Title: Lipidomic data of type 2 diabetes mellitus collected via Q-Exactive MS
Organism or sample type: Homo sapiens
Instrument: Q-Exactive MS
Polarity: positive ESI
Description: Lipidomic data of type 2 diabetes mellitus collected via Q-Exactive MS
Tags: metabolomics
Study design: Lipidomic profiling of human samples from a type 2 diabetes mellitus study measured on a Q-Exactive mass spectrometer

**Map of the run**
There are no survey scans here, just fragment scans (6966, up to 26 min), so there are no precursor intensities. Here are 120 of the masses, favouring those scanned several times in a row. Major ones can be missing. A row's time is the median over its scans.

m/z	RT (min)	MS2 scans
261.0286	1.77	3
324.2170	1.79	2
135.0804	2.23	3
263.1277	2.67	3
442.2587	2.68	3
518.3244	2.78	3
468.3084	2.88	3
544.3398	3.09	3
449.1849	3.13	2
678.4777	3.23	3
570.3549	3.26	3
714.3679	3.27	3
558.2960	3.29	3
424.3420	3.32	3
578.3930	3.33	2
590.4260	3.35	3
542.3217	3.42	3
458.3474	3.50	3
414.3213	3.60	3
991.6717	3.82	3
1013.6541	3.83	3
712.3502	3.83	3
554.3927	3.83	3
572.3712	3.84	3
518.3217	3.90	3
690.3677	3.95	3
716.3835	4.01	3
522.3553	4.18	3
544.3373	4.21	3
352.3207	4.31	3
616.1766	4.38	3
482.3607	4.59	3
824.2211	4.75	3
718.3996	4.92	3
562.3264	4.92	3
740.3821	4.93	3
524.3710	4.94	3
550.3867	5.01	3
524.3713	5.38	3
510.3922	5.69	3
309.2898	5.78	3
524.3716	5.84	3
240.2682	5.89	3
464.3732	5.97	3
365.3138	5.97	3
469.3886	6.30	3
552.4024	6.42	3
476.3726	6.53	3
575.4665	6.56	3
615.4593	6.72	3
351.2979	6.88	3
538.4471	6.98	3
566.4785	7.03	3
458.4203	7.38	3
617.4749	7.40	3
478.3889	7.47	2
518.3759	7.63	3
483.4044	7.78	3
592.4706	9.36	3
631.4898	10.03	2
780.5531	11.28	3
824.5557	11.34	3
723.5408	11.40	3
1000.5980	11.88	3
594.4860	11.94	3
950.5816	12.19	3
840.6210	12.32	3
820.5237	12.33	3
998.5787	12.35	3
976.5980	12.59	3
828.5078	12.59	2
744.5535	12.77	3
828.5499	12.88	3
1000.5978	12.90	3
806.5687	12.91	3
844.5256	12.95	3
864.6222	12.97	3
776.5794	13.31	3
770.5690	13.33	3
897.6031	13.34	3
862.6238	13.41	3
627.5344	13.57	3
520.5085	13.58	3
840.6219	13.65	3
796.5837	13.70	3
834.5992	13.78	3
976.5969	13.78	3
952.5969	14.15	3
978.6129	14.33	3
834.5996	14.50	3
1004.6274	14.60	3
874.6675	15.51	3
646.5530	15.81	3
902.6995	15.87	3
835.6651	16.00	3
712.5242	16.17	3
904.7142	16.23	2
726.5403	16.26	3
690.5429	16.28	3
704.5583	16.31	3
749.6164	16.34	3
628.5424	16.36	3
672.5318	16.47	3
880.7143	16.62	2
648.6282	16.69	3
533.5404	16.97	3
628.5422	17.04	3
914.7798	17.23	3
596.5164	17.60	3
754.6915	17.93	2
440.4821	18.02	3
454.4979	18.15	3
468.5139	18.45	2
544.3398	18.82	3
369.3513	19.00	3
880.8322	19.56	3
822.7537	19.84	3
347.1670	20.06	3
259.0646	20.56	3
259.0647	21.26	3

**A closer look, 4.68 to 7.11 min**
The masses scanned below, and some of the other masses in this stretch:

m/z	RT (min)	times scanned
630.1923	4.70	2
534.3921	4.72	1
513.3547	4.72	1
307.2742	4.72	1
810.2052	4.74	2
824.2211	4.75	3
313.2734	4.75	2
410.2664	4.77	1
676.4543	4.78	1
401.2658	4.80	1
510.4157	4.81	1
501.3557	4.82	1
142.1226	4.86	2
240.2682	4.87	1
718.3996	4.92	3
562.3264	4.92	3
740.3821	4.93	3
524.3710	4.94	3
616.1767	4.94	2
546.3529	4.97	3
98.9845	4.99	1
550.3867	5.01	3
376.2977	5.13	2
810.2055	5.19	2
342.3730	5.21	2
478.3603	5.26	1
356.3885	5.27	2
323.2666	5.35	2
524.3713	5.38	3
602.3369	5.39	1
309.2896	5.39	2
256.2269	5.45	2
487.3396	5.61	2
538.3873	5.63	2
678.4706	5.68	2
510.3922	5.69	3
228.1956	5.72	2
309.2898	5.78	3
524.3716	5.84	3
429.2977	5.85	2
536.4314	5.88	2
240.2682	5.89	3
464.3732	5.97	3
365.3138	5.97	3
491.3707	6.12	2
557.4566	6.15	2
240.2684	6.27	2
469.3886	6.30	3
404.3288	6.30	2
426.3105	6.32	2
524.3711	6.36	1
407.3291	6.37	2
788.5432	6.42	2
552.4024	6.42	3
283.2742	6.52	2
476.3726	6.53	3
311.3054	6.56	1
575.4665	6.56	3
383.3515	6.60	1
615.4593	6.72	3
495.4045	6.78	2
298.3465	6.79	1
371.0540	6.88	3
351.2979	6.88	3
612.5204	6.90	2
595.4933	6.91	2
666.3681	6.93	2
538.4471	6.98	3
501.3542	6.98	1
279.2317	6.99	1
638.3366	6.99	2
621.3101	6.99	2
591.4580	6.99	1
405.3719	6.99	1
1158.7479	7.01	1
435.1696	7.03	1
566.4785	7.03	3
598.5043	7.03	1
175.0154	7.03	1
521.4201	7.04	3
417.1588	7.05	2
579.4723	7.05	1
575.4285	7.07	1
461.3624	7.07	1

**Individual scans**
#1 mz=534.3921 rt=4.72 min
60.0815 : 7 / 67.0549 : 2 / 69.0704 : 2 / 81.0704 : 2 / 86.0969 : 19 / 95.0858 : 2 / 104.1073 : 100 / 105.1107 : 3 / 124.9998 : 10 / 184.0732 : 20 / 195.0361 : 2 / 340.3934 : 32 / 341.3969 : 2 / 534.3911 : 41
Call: Likely the lipid LPC O-20:2 (C28H56NO6P, [M+H]+).
Fragment ions: 60.0815 C3H10N+ | 86.0969 C5H12N+ | 104.1073 C5H14NO+ | 124.9998 C2H6O4P+ | 184.0732 C5H15NO4P+ | 534.3911 C28H57NO6P+ precursor

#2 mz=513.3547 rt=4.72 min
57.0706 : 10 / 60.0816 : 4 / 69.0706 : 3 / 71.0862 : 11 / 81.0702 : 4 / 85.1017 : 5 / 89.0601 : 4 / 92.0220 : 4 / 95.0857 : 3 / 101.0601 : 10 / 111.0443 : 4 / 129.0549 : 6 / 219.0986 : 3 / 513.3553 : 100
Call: Best ion formula, uncertain: C30H50NaO5+. Another ion of the same compound would help confirm this.
Fragment ions: 57.0706 C4H9+ | 69.0706 C5H9+ | 71.0862 C5H11+ | 81.0702 C6H9+ | 85.1017 C6H13+ | 95.0857 C7H11+ | 101.0601 C5H9O2+ | 111.0443 C6H7O2+ | 129.0549 C6H9O3+ | 513.3553 C30H50NaO5+ precursor

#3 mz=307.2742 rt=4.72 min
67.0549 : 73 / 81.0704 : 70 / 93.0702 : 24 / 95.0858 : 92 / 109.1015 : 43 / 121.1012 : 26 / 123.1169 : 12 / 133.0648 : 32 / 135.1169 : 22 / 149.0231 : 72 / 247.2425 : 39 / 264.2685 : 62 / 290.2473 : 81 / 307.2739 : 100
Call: [M+H]+ of C19H34N2O; a weak lead is [(9Z,12Z,15Z)-octadeca-9,12,15-trienyl]urea, CCC=CCC=CCC=CCCCCCCCCNC(N)=O or something close to it.
Fragment ions: 67.0549 C5H7+ | 81.0704 C6H9+ | 93.0702 C7H9+ | 95.0858 C7H11+ | 109.1015 C8H13+ | 121.1012 C9H13+ | 123.1169 C9H15+ | 133.0648 C9H9O+ | 135.1169 C10H15+ | 247.2425 C18H31+ (CH4N2O lost) | 264.2685 C18H34N+ (HNCO lost) | 307.2739 C19H35N2O+ precursor

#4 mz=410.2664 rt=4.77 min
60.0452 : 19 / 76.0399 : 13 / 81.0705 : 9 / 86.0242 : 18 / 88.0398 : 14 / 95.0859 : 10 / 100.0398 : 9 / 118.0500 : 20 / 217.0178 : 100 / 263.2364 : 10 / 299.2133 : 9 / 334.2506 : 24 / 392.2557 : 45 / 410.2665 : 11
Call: Small ions: 118.0500 C4H8NO3+, 100.0398 C4H6NO2+, 95.0859 C7H11+, 88.0398 C3H6NO2+, 86.0242 C3H4NO2+, 81.0705 C6H9+, 76.0399 C2H6NO2+.

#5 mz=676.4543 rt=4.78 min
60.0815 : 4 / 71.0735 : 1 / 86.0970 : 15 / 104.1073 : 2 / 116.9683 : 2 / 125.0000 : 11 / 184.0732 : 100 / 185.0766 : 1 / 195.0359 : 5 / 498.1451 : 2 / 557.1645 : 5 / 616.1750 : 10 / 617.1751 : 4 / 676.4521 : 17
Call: Best ion formula, uncertain: C35H67NO9P+.
Fragment ions: 60.0815 C3H10N+ | 86.0970 C5H12N+ | 125.0000 C2H6O4P+ | 184.0732 C5H15NO4P+ | 676.4521 C35H67NO9P+ precursor

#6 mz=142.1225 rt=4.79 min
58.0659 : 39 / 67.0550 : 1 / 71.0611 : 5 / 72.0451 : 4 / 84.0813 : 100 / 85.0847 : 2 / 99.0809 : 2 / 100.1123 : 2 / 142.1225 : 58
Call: Ion C8H16NO+, likely [M+H]+ of C8H15NO; structure open.
Fragment ions: 58.0659 C3H8N+ (C5H8O lost) | 84.0813 C5H10N+ (C3H6O lost) | 142.1225 C8H16NO+ precursor

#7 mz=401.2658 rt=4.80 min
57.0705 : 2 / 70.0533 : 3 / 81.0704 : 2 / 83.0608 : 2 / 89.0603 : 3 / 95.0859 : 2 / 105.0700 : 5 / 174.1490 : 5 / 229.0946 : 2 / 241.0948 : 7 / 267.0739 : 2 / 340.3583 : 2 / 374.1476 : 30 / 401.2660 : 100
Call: Ion formula C23H38NaO4+; adduct and structure open. Another ion of the same compound would help confirm this.

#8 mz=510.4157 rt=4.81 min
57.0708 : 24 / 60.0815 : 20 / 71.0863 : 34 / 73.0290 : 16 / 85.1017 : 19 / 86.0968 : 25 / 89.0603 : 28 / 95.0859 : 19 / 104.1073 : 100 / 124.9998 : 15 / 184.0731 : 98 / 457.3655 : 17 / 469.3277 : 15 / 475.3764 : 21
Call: Small ions: 104.1073 C5H14NO+, 95.0859 C7H11+, 89.0603 C4H9O2+, 86.0968 C5H12N+, 85.1017 C6H13+, 73.0290 C3H5O2+. Possible markers: 104.1073 (choline), 89.0603 (polyethylene glycol unit).

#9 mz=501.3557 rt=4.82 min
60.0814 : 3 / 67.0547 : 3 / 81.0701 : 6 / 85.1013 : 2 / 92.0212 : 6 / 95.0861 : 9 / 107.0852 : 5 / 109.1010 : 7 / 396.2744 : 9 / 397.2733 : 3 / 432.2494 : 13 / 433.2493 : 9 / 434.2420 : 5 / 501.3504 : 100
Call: Small ions: 109.1010 C8H13+, 95.0861 C7H11+, 85.1013 C6H13+, 81.0701 C6H9+, 67.0547 C5H7+, 60.0814 C3H10N+.

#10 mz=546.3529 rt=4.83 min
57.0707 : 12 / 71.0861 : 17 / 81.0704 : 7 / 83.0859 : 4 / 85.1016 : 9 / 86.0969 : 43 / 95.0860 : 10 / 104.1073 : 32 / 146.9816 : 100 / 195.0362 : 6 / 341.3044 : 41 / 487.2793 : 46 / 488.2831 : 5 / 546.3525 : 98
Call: Ion C26H54NNaO7P+, likely [M+Na]+ of C26H54NO7P; structure open. Likely class: Glycerophospholipids.
Fragment ions: 57.0707 C4H9+ | 71.0861 C5H11+ | 81.0704 C6H9+ | 83.0859 C6H11+ | 85.1016 C6H13+ | 86.0969 C5H12N+ | 95.0860 C7H11+ | 104.1073 C5H14NO+ | 146.9816 C2H5NaO4P+ | 546.3525 C26H54NNaO7P+ precursor

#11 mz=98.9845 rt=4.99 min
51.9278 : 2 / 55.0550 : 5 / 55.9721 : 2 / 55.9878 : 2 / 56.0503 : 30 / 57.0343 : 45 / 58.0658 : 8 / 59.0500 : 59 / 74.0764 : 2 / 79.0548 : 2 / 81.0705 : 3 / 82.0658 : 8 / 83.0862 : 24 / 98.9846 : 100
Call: Ion formula H4O4P+; adduct and structure open. Possibly formed in the source.

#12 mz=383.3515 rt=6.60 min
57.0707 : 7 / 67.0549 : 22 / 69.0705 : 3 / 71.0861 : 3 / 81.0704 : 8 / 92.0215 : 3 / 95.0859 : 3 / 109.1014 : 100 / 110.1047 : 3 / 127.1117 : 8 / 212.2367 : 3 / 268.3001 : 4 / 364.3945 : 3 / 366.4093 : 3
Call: Ion formula C24H47O3+; adduct and structure open. Likely class: Fatty Acyls.
Fragment ions: 57.0707 C4H9+ | 67.0549 C5H7+ | 81.0704 C6H9+ | 109.1014 C8H13+ | 127.1117 C8H15O+

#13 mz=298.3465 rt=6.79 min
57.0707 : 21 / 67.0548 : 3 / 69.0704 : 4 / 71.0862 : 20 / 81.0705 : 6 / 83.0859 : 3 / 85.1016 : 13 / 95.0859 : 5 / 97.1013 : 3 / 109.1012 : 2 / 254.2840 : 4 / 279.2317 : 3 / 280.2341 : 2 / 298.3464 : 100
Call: Ion formula C20H44N+; adduct and structure open.
Fragment ions: 57.0707 C4H9+ | 69.0704 C5H9+ | 71.0862 C5H11+ | 83.0859 C6H11+ | 85.1016 C6H13+ | 97.1013 C7H13+ | 298.3464 C20H44N+ precursor

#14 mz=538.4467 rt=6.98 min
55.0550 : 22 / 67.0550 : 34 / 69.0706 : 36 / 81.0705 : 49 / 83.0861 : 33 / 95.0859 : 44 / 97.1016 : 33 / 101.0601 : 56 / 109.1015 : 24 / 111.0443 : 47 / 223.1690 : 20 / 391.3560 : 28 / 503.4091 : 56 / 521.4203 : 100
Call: Best ion formula, uncertain: C32H60NO5+. This scan alone may not settle the call.
Fragment ions: 55.0550 C4H7+ | 67.0550 C5H7+ | 69.0706 C5H9+ | 81.0705 C6H9+ | 83.0861 C6H11+ | 95.0859 C7H11+ | 97.1016 C7H13+ | 101.0601 C5H9O2+ | 109.1015 C8H13+ | 111.0443 C6H7O2+ | 223.1690 C14H23O2+ | 521.4203 C32H57O5+ (NH3 lost)

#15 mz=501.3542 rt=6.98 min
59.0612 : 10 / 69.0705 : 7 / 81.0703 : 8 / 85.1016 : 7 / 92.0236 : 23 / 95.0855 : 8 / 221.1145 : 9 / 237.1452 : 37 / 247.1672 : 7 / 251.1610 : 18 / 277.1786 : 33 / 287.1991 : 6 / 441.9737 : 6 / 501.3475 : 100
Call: Small ions: 95.0855 C7H11+, 85.1016 C6H13+, 81.0703 C6H9+, 69.0705 C5H9+.

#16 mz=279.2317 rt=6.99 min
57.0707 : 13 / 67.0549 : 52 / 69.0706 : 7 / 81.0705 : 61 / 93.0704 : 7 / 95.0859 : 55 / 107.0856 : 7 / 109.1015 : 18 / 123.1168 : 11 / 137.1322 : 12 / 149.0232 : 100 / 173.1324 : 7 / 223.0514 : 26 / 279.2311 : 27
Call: Ion formula C18H31O2+; adduct and structure open. Likely class: Fatty Acyls.
Fragment ions: 57.0707 C4H9+ | 67.0549 C5H7+ | 69.0706 C5H9+ | 81.0705 C6H9+ | 93.0704 C7H9+ | 95.0859 C7H11+ | 107.0856 C8H11+ | 109.1015 C8H13+ | 123.1168 C9H15+ | 137.1322 C10H17+ | 279.2311 C18H31O2+ precursor

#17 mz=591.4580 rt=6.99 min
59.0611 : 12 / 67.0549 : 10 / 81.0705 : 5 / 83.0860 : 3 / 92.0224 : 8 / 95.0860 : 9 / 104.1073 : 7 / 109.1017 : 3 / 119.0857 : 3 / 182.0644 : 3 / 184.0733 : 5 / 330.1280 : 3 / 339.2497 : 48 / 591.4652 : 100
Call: Tentative formulas, best first: C31H63N2O8+ 0.28. Small ions: 119.0857 C9H11+, 109.1017 C8H13+, 104.1073 C5H14NO+, 95.0860 C7H11+, 83.0860 C6H11+, 81.0705 C6H9+, 67.0549 C5H7+. Possible markers: 104.1073 (choline).

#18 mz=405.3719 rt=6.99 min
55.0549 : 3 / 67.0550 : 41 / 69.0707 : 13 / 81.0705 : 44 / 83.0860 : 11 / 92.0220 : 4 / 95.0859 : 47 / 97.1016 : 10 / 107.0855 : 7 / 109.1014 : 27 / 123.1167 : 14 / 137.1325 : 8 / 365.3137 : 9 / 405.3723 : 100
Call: Ion C27H49O2+, likely [M+H]+ of C27H48O2; structure open. Likely class: Fatty Acyls.
Fragment ions: 55.0549 C4H7+ | 67.0550 C5H7+ | 69.0707 C5H9+ | 81.0705 C6H9+ | 83.0860 C6H11+ | 95.0859 C7H11+ | 97.1016 C7H13+ | 107.0855 C8H11+ | 109.1014 C8H13+ | 123.1167 C9H15+ | 137.1325 C10H17+ | 405.3723 C27H49O2+ precursor

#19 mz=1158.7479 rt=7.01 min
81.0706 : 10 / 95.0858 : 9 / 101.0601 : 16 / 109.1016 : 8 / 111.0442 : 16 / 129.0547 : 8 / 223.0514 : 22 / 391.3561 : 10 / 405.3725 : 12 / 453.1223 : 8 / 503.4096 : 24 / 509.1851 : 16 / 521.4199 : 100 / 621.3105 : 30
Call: Small ions: 129.0547 C6H9O3+, 111.0442 C6H7O2+, 109.1016 C8H13+, 101.0601 C5H9O2+, 95.0858 C7H11+, 81.0706 C6H9+.

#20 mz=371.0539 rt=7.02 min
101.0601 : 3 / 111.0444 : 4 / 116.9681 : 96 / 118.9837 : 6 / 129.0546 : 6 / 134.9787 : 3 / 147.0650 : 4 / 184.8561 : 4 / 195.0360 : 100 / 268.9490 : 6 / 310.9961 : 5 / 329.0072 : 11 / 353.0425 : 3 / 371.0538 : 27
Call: Likely metal adduct ion.

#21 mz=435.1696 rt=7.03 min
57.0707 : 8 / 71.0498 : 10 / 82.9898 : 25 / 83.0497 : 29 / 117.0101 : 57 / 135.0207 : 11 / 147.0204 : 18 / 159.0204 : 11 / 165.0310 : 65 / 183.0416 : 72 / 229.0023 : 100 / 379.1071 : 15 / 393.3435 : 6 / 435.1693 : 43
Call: Ion C19H33O7P2+, likely [M+H]+ of C19H32O7P2; structure open. Likely class: Benzene and substituted derivatives.
Possible structures for C19H32O7P2 [M+H]+ (probability): CC(C)(C)c1ccc(OP2OCC(CO)(COP(O)O)CO2)c(C(C)(C)C)c1 (in silico) 0.20 | none of these 0.80
Fragment ions: 57.0707 C4H9+ | 71.0498 C4H7O+ | 82.9898 H4O3P+ | 83.0497 C5H7O+ | 135.0207 C4H8O3P+ | 147.0204 C5H8O3P+ | 159.0204 C6H8O3P+ | 165.0310 C5H10O4P+ | 229.0023 C5H11O6P2+ | 379.1071 C15H25O7P2+ (C4H8 lost) | 435.1693 C19H33O7P2+ precursor

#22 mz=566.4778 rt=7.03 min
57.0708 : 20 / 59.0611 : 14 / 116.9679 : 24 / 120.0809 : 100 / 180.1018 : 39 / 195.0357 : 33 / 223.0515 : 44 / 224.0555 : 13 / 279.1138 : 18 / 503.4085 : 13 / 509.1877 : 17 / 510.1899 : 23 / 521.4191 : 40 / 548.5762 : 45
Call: Best ion formula, uncertain: C34H64NO5+. This scan alone may not settle the call.

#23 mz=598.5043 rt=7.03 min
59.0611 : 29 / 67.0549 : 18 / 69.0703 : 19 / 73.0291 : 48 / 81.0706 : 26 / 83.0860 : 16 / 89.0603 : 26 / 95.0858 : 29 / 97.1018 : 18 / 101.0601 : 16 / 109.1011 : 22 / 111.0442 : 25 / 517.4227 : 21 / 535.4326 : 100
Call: Best ion formula, uncertain: C35H68NO6+.

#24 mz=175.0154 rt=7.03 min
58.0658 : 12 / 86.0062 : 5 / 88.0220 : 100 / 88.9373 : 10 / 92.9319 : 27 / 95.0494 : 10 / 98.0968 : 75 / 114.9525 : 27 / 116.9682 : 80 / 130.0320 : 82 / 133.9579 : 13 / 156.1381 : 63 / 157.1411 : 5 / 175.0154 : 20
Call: Losses from the precursor: HPO3 to 95.0494. Small ions: 95.0494 C6H7O+.

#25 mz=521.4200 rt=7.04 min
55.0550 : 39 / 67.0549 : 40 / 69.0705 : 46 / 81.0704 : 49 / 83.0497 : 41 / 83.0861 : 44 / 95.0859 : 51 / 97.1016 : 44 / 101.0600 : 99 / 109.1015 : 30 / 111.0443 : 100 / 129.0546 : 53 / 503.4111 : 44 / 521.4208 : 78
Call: Best ion formula, uncertain: C32H57O5+. Another ion of the same compound would help confirm this.
Fragment ions: 55.0550 C4H7+ | 67.0549 C5H7+ | 69.0705 C5H9+ | 81.0704 C6H9+ | 83.0497 C5H7O+ | 83.0861 C6H11+ | 95.0859 C7H11+ | 97.1016 C7H13+ | 101.0600 C5H9O2+ | 109.1015 C8H13+ | 111.0443 C6H7O2+ | 129.0546 C6H9O3+ | 503.4111 C32H55O4+ (H2O lost) | 521.4208 C32H57O5+ precursor

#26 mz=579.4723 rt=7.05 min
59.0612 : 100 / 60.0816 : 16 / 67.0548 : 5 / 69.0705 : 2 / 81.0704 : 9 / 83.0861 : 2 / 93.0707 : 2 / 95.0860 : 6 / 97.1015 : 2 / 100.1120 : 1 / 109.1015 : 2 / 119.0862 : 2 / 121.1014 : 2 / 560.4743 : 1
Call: Small ions: 95.0860 C7H11+, 81.0704 C6H9+, 67.0548 C5H7+.

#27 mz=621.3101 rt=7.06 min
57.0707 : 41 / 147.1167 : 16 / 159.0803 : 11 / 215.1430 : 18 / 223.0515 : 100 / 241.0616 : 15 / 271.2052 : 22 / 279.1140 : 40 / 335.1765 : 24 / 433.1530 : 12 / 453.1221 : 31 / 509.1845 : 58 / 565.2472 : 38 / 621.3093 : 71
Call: Ion C33H51O7P2+, likely [M+H]+ of C33H50O7P2; structure open.

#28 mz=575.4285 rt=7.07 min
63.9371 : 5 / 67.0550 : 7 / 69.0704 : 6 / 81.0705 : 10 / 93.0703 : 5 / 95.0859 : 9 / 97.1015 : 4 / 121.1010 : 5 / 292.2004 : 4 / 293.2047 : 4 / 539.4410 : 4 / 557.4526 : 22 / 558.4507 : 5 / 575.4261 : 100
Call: Small ions: 121.1010 C9H13+, 97.1015 C7H13+, 95.0859 C7H11+, 93.0703 C7H9+, 81.0705 C6H9+, 69.0704 C5H9+.

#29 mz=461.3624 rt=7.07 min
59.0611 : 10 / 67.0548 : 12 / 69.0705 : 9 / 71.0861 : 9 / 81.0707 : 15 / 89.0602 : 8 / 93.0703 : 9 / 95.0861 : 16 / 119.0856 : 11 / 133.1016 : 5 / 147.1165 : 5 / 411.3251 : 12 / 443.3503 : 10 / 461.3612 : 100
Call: Ion formula C29H49O4+; adduct and structure open.
Fragment ions: 67.0548 C5H7+ | 69.0705 C5H9+ | 71.0861 C5H11+ | 81.0707 C6H9+ | 93.0703 C7H9+ | 95.0861 C7H11+ | 119.0856 C9H11+ | 133.1016 C10H13+ | 147.1165 C11H15+ | 461.3612 C29H49O4+ precursor

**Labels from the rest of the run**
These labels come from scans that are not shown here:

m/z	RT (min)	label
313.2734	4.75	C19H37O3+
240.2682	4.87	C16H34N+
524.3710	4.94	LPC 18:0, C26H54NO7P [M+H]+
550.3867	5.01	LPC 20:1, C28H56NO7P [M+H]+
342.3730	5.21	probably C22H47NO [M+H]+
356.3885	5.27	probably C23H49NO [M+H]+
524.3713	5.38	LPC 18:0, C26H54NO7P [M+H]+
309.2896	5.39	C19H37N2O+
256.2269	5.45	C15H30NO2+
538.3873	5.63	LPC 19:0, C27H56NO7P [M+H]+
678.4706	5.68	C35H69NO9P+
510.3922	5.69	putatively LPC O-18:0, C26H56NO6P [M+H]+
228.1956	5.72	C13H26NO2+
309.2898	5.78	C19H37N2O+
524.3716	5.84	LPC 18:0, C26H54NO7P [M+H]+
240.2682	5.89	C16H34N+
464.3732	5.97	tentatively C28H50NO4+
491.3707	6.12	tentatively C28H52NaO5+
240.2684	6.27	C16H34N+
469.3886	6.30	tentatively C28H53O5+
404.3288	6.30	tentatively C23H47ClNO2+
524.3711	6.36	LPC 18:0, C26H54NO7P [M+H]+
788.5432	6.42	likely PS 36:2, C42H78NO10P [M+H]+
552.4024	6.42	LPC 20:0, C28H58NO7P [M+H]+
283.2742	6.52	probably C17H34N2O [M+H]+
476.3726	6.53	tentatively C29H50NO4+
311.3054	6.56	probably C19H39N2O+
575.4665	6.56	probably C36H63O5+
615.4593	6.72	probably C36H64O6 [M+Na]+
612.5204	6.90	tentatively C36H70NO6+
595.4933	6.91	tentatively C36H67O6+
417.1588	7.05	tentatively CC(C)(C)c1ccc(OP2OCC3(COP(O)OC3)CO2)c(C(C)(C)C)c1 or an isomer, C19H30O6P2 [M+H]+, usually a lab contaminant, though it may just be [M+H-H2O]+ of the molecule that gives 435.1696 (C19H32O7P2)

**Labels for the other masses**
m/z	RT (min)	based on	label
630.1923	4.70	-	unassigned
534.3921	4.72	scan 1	likely LPC O-20:2, C28H56NO6P [M+H]+
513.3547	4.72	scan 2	tentatively C30H50NaO5+
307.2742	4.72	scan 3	tentatively [(9Z,12Z,15Z)-octadeca-9,12,15-trienyl]urea or an isomer, C19H34N2O [M+H]+
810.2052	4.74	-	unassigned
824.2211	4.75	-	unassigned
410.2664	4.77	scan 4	unassigned
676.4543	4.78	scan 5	tentatively C35H67NO9P+
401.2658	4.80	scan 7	probably C23H38NaO4+
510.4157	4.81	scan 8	unassigned
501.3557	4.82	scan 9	unassigned
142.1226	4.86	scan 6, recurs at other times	probably C8H15NO [M+H]+ (perhaps background, or a peak's tail)
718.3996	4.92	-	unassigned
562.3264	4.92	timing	probably [M+K]+ of the molecule that gives 524.3710 (LPC 18:0)
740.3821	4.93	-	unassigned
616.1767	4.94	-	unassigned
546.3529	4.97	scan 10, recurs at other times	probably C26H54NO7P [M+Na]+ (perhaps background, or a peak's tail)
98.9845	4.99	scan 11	probably H4O4P+
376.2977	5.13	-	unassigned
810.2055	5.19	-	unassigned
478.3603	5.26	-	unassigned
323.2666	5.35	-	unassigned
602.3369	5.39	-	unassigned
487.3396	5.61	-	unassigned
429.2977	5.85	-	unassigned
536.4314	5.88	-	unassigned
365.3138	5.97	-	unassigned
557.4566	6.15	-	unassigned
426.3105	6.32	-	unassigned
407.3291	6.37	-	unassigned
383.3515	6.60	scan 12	C24H47O3+
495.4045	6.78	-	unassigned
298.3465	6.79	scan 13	C20H44N+
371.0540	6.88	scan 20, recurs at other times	probably a metal adduct ion (perhaps background, or a peak's tail)
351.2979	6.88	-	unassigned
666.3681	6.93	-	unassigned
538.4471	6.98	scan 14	tentatively C32H60NO5+
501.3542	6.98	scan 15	unassigned
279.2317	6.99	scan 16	C18H31O2+
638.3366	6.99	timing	probably [M+NH4]+ of the molecule that gives 621.3101 (C33H50O7P2)
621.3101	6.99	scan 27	probably C33H50O7P2 [M+H]+
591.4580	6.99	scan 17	unassigned
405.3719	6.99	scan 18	probably C27H48O2 [M+H]+
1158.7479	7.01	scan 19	unassigned
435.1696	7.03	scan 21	probably C19H32O7P2 [M+H]+
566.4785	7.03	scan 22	tentatively C34H64NO5+
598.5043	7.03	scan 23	tentatively C35H68NO6+
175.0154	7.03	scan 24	unassigned
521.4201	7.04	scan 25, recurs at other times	tentatively C32H57O5+ (perhaps background, or a peak's tail)
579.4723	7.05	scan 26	unassigned
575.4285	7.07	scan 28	unassigned
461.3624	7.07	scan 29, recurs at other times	C29H49O4+ (perhaps background, or a peak's tail)

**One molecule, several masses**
- At 4.94 min, 2 masses probably come from one molecule, LPC 18:0 (C26H54NO7P): 524.3710 [M+H]+ and 562.3264 [M+K]+.
- At 6.99 min, 2 masses probably come from one molecule, C33H50O7P2: 621.3101 [M+H]+ and 638.3366 [M+NH4]+.